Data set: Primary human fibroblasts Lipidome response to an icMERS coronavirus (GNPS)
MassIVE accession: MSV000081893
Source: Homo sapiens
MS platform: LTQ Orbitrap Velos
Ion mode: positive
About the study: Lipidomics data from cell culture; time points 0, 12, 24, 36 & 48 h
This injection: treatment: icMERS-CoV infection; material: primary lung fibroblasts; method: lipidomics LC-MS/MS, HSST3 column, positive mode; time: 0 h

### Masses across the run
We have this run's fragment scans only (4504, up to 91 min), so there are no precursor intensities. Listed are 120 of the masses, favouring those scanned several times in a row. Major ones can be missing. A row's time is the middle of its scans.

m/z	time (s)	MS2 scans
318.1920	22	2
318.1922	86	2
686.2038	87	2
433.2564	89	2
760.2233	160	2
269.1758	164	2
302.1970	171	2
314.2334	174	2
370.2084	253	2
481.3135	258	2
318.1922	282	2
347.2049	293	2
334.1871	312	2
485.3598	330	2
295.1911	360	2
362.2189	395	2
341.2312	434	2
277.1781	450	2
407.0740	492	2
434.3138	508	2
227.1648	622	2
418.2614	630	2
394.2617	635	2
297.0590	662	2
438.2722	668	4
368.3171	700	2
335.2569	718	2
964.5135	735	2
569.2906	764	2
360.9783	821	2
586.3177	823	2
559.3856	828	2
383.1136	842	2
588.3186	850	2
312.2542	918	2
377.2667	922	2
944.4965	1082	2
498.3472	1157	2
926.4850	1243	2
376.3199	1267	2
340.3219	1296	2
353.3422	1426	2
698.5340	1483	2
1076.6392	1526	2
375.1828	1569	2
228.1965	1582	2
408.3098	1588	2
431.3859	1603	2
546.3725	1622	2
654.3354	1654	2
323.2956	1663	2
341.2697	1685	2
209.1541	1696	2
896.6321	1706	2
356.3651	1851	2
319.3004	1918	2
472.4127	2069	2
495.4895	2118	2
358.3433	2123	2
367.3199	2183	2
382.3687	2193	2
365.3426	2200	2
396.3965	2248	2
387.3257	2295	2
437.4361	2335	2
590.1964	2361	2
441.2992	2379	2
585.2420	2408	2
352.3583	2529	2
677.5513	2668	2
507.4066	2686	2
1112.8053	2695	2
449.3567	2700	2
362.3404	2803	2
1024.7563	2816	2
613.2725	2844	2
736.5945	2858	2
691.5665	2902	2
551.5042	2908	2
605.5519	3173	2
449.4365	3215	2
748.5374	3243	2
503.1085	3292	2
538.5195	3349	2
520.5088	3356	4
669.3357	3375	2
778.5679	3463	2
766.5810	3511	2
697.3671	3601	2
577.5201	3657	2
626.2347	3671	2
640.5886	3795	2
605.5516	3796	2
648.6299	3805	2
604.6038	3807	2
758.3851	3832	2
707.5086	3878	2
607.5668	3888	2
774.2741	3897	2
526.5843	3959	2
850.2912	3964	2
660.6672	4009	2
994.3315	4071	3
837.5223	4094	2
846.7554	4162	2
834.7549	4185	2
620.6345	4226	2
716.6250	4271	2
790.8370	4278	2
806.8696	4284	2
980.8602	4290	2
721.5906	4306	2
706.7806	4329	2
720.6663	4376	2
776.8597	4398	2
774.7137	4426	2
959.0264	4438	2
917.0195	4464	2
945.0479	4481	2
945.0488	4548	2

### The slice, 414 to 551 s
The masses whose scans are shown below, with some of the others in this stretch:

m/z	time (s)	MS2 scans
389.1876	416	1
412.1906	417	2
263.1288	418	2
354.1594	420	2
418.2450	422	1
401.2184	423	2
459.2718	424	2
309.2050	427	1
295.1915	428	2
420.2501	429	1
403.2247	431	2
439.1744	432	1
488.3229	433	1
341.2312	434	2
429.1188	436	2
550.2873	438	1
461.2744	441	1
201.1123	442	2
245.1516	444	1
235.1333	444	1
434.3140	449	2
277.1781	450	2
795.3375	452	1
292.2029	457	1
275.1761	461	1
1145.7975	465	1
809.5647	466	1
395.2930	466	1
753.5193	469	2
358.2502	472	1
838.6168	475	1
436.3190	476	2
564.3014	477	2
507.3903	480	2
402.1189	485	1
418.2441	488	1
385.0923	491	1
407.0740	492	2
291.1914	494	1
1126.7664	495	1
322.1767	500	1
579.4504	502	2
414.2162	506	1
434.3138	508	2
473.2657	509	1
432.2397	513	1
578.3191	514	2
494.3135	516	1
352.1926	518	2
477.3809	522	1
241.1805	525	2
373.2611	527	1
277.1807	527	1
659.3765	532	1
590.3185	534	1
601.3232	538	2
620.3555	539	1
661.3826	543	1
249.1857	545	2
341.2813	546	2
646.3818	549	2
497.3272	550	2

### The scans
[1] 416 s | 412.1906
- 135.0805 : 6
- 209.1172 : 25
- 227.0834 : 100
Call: [M+NH4]+ of C21H27ClO5: CC(C)(c1ccc(OCC(O)CO)cc1)c1ccc(OCC(O)CCl)cc1, or an isomer much like it. Confidence 0.95.
Candidates for C21H27ClO5 [M+NH4]+, with the chance of each:
- CC(C)(c1ccc(OCC(O)CO)cc1)c1ccc(OCC(O)CCl)cc1: 0.40
- none of these: 0.60
Peak assignments:
- m/z 135.0805 C9H11O+
- m/z 209.1172 C12H17O3+
- m/z 227.0834 C12H16ClO2+ (loss of C9H15NO3)

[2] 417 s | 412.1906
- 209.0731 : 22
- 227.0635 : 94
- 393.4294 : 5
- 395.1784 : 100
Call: Composition C21H31ClNO5+; not identified further. This scan alone may not settle the call. Much of the strong signal is not assigned to this ion.

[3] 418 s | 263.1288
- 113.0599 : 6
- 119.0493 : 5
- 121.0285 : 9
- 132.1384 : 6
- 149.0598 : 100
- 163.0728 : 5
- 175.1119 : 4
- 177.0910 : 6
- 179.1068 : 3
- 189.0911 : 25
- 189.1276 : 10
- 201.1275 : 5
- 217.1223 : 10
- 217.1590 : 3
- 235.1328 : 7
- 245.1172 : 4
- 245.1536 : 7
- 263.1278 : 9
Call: Composition C15H19O4+; not identified further. Confidence 1.00.
Peak assignments:
- m/z 113.0599 C6H9O2+ (loss of C9H10O2)
- m/z 119.0493 C8H7O+ (loss of C7H12O3)
- m/z 121.0285 C7H5O2+ (loss of C8H14O2)
- m/z 149.0598 C9H9O2+ (loss of C6H10O2)
- m/z 177.0910 C11H13O2+ (loss of C4H6O2)
- m/z 189.0911 C12H13O2+ (loss of C3H6O2)
- m/z 189.1276 C13H17O+ (loss of C2H2O3)
- m/z 201.1275 C14H17O+ (loss of CH2O3)
- m/z 217.1223 C14H17O2+ (loss of CH2O2)
- m/z 235.1328 C14H19O3+ (loss of CO)
- m/z 245.1172 C15H17O3+ (loss of H2O)
- m/z 263.1278 C15H19O4+ (precursor)

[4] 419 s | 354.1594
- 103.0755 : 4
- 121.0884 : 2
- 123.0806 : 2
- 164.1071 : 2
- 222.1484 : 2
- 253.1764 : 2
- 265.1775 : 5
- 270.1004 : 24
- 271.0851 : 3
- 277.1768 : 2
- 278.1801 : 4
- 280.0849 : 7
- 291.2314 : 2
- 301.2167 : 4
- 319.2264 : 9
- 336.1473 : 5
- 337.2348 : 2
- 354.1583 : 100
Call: Losses from the precursor: H2O to 336.1473.

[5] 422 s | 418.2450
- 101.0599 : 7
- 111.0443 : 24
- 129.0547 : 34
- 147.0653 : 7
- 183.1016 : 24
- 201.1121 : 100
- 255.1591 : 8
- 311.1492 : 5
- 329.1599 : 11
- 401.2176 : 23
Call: C20H32O8, [M+NH4]+: (AA-BD)2 cylic or an isomer (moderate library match). O=C1CCCCC(=O)OCCCCOC(=O)CCCCC(=O)OCCCCO1.
Peak assignments:
- m/z 101.0599 C5H9O2+
- m/z 111.0443 C6H7O2+
- m/z 129.0547 C6H9O3+
- m/z 147.0653 C6H11O4+
- m/z 183.1016 C10H15O3+
- m/z 201.1121 C10H17O4+
- m/z 255.1591 C14H23O4+ (loss of C6H13NO4)
- m/z 401.2176 C20H33O8+ (loss of NH3)

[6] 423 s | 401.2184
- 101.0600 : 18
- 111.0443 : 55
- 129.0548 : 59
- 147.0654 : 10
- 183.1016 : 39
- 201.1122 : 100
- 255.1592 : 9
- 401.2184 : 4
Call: Comes out with scan 5, and the two masses fit one molecule, C20H32O8, as [M+NH4]+ there and [M+H]+ here. The ion is then C20H33O8+.
Peak assignments:
- m/z 101.0600 C5H9O2+
- m/z 111.0443 C6H7O2+
- m/z 129.0548 C6H9O3+
- m/z 147.0654 C6H11O4+
- m/z 183.1016 C10H15O3+
- m/z 201.1122 C10H17O4+
- m/z 255.1592 C14H23O4+ (loss of C6H10O4)
- m/z 401.2184 C20H33O8+ (precursor)

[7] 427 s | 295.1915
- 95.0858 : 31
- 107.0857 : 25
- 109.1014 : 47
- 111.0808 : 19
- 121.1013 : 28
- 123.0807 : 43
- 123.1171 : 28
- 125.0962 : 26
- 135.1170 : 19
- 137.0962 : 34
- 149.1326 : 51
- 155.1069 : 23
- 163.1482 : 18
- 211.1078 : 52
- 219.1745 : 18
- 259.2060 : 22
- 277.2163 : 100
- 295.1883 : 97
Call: Losses from the precursor: C5H8O4 to 163.1482, C6H10O4 to 149.1326. By mass alone: 163.1482 C12H19+, 149.1326 C11H17+, 135.1170 C10H15+, 123.1171 C9H15+, 121.1013 C9H13+, 111.0808 C7H11O+, 109.1014 C8H13+, 107.0857 C8H11+, 95.0858 C7H11+.

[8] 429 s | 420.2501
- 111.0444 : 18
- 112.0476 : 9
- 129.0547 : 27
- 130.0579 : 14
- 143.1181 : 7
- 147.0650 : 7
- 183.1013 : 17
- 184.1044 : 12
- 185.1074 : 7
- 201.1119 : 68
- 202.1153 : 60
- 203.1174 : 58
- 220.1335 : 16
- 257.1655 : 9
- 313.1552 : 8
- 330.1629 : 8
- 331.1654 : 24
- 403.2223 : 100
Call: Losses from the precursor: NH3 to 403.2223. By mass alone: 111.0444 C6H7O2+.

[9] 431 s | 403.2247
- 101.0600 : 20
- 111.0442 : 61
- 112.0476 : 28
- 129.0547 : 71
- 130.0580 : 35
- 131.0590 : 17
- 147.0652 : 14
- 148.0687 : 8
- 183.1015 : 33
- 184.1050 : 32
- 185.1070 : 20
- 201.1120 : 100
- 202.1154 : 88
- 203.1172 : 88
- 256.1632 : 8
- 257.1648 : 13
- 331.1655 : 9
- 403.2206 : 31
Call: Reads as magnesium adduct ion (MgC16H35N4O4S+). Confidence 0.52.

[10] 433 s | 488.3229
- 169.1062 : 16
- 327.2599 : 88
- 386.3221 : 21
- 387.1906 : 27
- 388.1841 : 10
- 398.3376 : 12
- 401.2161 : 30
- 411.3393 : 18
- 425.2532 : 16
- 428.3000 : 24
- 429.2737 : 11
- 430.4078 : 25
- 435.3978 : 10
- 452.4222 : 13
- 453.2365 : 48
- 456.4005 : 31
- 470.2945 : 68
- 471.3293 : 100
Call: Losses from the precursor: C2H4O2 to 428.3000.

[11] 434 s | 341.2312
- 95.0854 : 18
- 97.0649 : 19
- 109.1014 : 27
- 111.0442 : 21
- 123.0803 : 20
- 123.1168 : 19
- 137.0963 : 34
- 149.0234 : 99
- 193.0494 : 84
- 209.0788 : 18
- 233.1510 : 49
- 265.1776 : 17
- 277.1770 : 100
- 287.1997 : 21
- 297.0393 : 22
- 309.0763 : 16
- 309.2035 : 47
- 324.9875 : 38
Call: Losses from the precursor: CH4O to 309.2035, 3 H2O to 287.1997. By mass alone: 123.1168 C9H15+, 109.1014 C8H13+, 95.0854 C7H11+.

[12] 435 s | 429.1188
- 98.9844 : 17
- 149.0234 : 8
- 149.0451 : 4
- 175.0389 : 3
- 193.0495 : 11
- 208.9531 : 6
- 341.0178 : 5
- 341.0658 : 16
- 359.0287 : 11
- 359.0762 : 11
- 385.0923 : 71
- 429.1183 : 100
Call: Ion C22H21O9+, likely [M+H]+ of C22H20O9; structure open. Confidence 0.83. Likely class: Carboxylic acids and derivatives.
Candidates for C22H20O9 [M+H]+, with the chance of each:
- O=C1OCCOCCOC(=O)c2ccc(cc2)C(=O)OCCOC(=O)c2ccc1cc2: 0.40
- O=C1OCCOCCOC(=O)c2cccc(c2)C(=O)OCCOC(=O)c2cccc1c2: 0.21
- O=C1OCCOCCOC(=O)c2ccccc2C(=O)OCCOC(=O)c2ccccc21: 0.05
- none of these: 0.34
Peak assignments:
- m/z 149.0234 C8H5O3+
- m/z 149.0451 C5H9O5+
- m/z 175.0389 C10H7O3+
- m/z 193.0495 C10H9O4+
- m/z 341.0658 C18H13O7+ (loss of C4H8O2)
- m/z 359.0762 C18H15O8+ (loss of C4H6O)
- m/z 385.0923 C20H17O8+ (loss of C2H4O)
- m/z 429.1183 C22H21O9+ (precursor)

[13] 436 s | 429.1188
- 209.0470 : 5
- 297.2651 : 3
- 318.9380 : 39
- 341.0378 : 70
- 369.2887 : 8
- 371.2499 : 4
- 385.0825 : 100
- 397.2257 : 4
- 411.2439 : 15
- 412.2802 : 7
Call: Ion formula probably C22H21O9+. This scan alone may not settle the call. Much of the strong signal is not assigned to this ion.

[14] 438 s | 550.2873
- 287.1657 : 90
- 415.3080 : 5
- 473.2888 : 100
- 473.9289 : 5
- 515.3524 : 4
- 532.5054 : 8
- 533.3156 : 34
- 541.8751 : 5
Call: Ion formula probably C25H44NO12+. This scan alone may not settle the call. Much of the strong signal is not assigned to this ion.

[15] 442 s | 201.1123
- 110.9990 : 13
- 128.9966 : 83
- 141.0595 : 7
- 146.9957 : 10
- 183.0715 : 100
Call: Composition C10H17O4+; not identified further. This scan alone may not settle the call. Much of the strong signal is not assigned to this ion.

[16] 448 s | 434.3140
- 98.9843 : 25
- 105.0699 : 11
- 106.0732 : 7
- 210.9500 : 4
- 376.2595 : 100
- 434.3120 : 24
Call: By mass alone: 105.0699 C8H9+.

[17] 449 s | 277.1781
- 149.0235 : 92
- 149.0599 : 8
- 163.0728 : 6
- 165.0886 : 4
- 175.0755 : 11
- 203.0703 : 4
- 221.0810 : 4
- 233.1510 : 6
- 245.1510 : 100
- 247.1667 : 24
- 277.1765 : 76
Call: Candidate ion formulas, none certain: C15H26NaO3+, score 0.12. Losses from the precursor: CH2O to 247.1667, CH4O to 245.1510.

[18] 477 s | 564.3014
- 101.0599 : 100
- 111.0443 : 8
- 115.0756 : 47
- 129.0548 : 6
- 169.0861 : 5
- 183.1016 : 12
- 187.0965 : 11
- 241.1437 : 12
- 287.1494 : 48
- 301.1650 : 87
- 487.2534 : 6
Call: Ion C26H46NO12+, likely [M+NH4]+ of C26H42O12; structure open. Confidence 0.95. Likely class: Carboxylic acids and derivatives.
Peak assignments:
- m/z 101.0599 C5H9O2+
- m/z 111.0443 C6H7O2+
- m/z 115.0756 C6H11O2+
- m/z 129.0548 C6H9O3+
- m/z 169.0861 C9H13O3+
- m/z 183.1016 C10H15O3+
- m/z 187.0965 C9H15O4+
- m/z 241.1437 C13H21O4+
- m/z 287.1494 C14H23O6+
- m/z 301.1650 C15H25O6+
- m/z 487.2534 C24H39O10+ (loss of C2H7NO2)

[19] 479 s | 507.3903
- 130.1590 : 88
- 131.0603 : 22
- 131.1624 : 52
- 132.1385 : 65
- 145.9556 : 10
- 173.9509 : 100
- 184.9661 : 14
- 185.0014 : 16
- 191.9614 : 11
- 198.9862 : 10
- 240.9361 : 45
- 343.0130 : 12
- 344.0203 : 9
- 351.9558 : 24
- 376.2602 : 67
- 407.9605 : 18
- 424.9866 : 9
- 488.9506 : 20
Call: By mass alone: 132.1385 C7H18NO+, 131.0603 C8H7N2+, 130.1590 C8H20N+.

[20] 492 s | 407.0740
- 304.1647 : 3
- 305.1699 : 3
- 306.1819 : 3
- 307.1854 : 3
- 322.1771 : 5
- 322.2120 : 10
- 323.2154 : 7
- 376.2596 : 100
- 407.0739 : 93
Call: Ion formula probably C20H16NaO8+. This ion alone may not settle the call.

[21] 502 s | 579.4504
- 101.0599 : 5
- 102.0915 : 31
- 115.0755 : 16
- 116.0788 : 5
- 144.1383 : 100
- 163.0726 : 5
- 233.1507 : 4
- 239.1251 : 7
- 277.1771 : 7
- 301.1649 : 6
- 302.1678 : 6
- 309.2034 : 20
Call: Candidate ion formulas, none certain: C30H64N2O6P+, score 0.30.

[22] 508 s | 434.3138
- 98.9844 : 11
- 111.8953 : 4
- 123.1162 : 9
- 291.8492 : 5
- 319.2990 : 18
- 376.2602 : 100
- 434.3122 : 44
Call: By mass alone: 123.1162 C9H15+.

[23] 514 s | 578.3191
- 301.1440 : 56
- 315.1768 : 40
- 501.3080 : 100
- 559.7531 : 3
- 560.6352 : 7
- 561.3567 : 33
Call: Ion C27H48NO12+, likely [M+NH4]+ of C27H44O12; structure open. Confidence 0.89. Likely class: Carboxylic acids and derivatives. This scan alone may not settle the call.
Peak assignments:
- m/z 301.1440 C18H21O4+
- m/z 501.3080 C26H45O9+ (loss of CH3NO3)

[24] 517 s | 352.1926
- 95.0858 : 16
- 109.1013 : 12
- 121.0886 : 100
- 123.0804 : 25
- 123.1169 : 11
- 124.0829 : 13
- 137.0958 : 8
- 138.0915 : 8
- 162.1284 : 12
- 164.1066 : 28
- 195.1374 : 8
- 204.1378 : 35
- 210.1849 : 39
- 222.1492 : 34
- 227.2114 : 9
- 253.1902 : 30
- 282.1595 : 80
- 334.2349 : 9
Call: By mass alone: 162.1284 C11H16N+, 123.1169 C9H15+, 109.1013 C8H13+, 95.0858 C7H11+.

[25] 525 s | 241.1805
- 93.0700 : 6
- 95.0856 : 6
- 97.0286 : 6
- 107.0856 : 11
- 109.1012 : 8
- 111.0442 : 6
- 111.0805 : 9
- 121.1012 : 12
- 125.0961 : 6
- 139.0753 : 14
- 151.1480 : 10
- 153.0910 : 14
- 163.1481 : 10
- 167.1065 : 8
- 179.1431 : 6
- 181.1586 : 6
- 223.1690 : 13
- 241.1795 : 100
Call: Composition C14H25O3+; not identified further. Confidence 1.00.
Peak assignments:
- m/z 93.0700 C7H9+ (loss of C7H16O3)
- m/z 95.0856 C7H11+ (loss of C7H14O3)
- m/z 97.0286 C5H5O2+ (loss of C9H20O)
- m/z 107.0856 C8H11+ (loss of C6H14O3)
- m/z 109.1012 C8H13+ (loss of C6H12O3)
- m/z 111.0442 C6H7O2+ (loss of C8H18O)
- m/z 111.0805 C7H11O+ (loss of C7H14O2)
- m/z 121.1012 C9H13+ (loss of C5H12O3)
- m/z 125.0961 C8H13O+ (loss of C6H12O2)
- m/z 139.0753 C8H11O2+ (loss of C6H14O)
- m/z 151.1480 C11H19+ (loss of C3H6O3)
- m/z 153.0910 C9H13O2+ (loss of C5H12O)
- m/z 163.1481 C12H19+ (loss of C2H6O3)
- m/z 167.1065 C10H15O2+ (loss of C4H10O)
- m/z 179.1431 C12H19O+ (loss of C2H6O2)
- m/z 181.1586 C12H21O+ (loss of C2H4O2)
- m/z 223.1690 C14H23O2+ (loss of H2O)
- m/z 241.1795 C14H25O3+ (precursor)

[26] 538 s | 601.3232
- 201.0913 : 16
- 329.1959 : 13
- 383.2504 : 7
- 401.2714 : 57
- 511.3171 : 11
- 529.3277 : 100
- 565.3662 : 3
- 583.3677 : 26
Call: Composition C30H49O12+; not identified further. This scan alone may not settle the call. Much of the strong signal is not assigned to this ion.

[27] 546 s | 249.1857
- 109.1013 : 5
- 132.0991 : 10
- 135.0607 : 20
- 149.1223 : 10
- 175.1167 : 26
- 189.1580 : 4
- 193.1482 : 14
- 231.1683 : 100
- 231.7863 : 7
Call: Composition C16H25O2+; not identified further. This scan alone may not settle the call. Much of the strong signal is not assigned to this ion.

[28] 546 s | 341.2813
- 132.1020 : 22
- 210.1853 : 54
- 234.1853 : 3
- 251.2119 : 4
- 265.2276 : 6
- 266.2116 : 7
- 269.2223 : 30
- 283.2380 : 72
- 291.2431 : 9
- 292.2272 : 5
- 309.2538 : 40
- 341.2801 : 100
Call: Candidate ion formulas, none certain: C19H37N2O3+, score 0.78. Top candidate: [M+H]+ of C19H36N2O3. Under C19H37N2O3+: assigned product ions: 309.2538 C18H33N2O2+, 292.2272 C18H30NO2+, 291.2431 C18H31N2O+, 283.2380 C16H31N2O2+, 269.2223 C15H29N2O2+, 266.2116 C16H28NO2+, 265.2276 C16H29N2O+, 251.2119 C15H27N2O+, 210.1853 C13H24NO+, 132.1020 C6H14NO2+. Losses from the precursor: CH4O to 309.2538.

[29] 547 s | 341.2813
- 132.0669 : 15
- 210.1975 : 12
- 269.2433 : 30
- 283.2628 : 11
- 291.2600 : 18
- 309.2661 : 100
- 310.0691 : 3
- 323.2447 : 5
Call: Candidate ion formulas, none certain: C19H37N2O3+, score 0.28.

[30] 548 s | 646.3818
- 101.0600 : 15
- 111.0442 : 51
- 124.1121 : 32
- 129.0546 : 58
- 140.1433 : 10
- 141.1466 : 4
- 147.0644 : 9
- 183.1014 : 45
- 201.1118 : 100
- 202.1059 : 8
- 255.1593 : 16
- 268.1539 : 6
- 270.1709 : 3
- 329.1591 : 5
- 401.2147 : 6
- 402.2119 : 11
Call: Ion formula probably C32H56NO12+. Confidence 0.65.
Peak assignments:
- m/z 101.0600 C5H9O2+
- m/z 111.0442 C6H7O2+
- m/z 129.0546 C6H9O3+
- m/z 147.0644 C6H11O4+
- m/z 183.1014 C10H15O3+
- m/z 201.1118 C10H17O4+
- m/z 255.1593 C14H23O4+
- m/z 268.1539 C14H22NO4+
- m/z 329.1591 C16H25O7+
- m/z 402.2119 C19H32NO8+

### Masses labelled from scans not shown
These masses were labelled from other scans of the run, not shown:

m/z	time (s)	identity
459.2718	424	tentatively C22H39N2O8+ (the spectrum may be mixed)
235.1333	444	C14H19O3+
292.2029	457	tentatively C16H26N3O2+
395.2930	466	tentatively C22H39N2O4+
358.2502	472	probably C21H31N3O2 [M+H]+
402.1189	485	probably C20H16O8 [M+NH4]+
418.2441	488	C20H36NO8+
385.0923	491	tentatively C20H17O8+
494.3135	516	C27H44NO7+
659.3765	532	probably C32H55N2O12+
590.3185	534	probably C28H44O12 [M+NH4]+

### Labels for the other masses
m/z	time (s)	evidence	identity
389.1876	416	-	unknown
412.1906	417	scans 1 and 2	CC(C)(c1ccc(OCC(O)CO)cc1)c1ccc(OCC(O)CCl)cc1 or an isomer, C21H27ClO5 [M+NH4]+
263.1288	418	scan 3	C15H19O4+
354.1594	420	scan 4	unknown
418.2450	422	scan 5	tentatively (AA-BD)2 cylic or an isomer, C20H32O8 [M+NH4]+, usually a lab contaminant
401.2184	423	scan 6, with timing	probably [M+H]+ of the molecule that gives 418.2450 (tentatively (AA-BD)2 cylic or an isomer), usually a lab contaminant
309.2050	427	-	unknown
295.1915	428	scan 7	unknown
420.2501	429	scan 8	unknown
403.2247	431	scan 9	probably a magnesium adduct ion
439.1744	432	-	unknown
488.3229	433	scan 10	unknown
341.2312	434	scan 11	unknown
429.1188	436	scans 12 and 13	probably C22H20O9 [M+H]+
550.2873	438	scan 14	tentatively C25H44NO12+ (the spectrum may be mixed)
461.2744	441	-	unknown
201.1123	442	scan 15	probably C10H17O4+ (the spectrum may be mixed)
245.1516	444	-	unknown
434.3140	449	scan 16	unknown
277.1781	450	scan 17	unknown
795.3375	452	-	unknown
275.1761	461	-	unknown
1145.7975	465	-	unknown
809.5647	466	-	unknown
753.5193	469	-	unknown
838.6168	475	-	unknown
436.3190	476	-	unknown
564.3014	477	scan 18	probably C26H42O12 [M+NH4]+
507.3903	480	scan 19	unknown
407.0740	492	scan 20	tentatively C20H16NaO8+
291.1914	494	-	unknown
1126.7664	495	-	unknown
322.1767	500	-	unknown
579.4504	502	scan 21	unknown
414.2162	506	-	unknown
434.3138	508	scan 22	unknown
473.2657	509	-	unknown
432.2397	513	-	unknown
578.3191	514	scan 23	probably C27H44O12 [M+NH4]+
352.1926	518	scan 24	unknown
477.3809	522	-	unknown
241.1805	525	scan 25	C14H25O3+
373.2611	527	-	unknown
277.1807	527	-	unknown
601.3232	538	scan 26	probably C30H49O12+ (the spectrum may be mixed)
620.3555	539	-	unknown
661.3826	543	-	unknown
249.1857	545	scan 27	probably C16H25O2+ (the spectrum may be mixed)
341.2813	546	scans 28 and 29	unknown
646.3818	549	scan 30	tentatively C32H56NO12+
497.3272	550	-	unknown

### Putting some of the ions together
- At 422 s, 2 masses probably come from one molecule, tentatively (AA-BD)2 cylic or an isomer (C20H32O8), usually a lab contaminant: 418.2450 [M+NH4]+ and 401.2184 [M+H]+.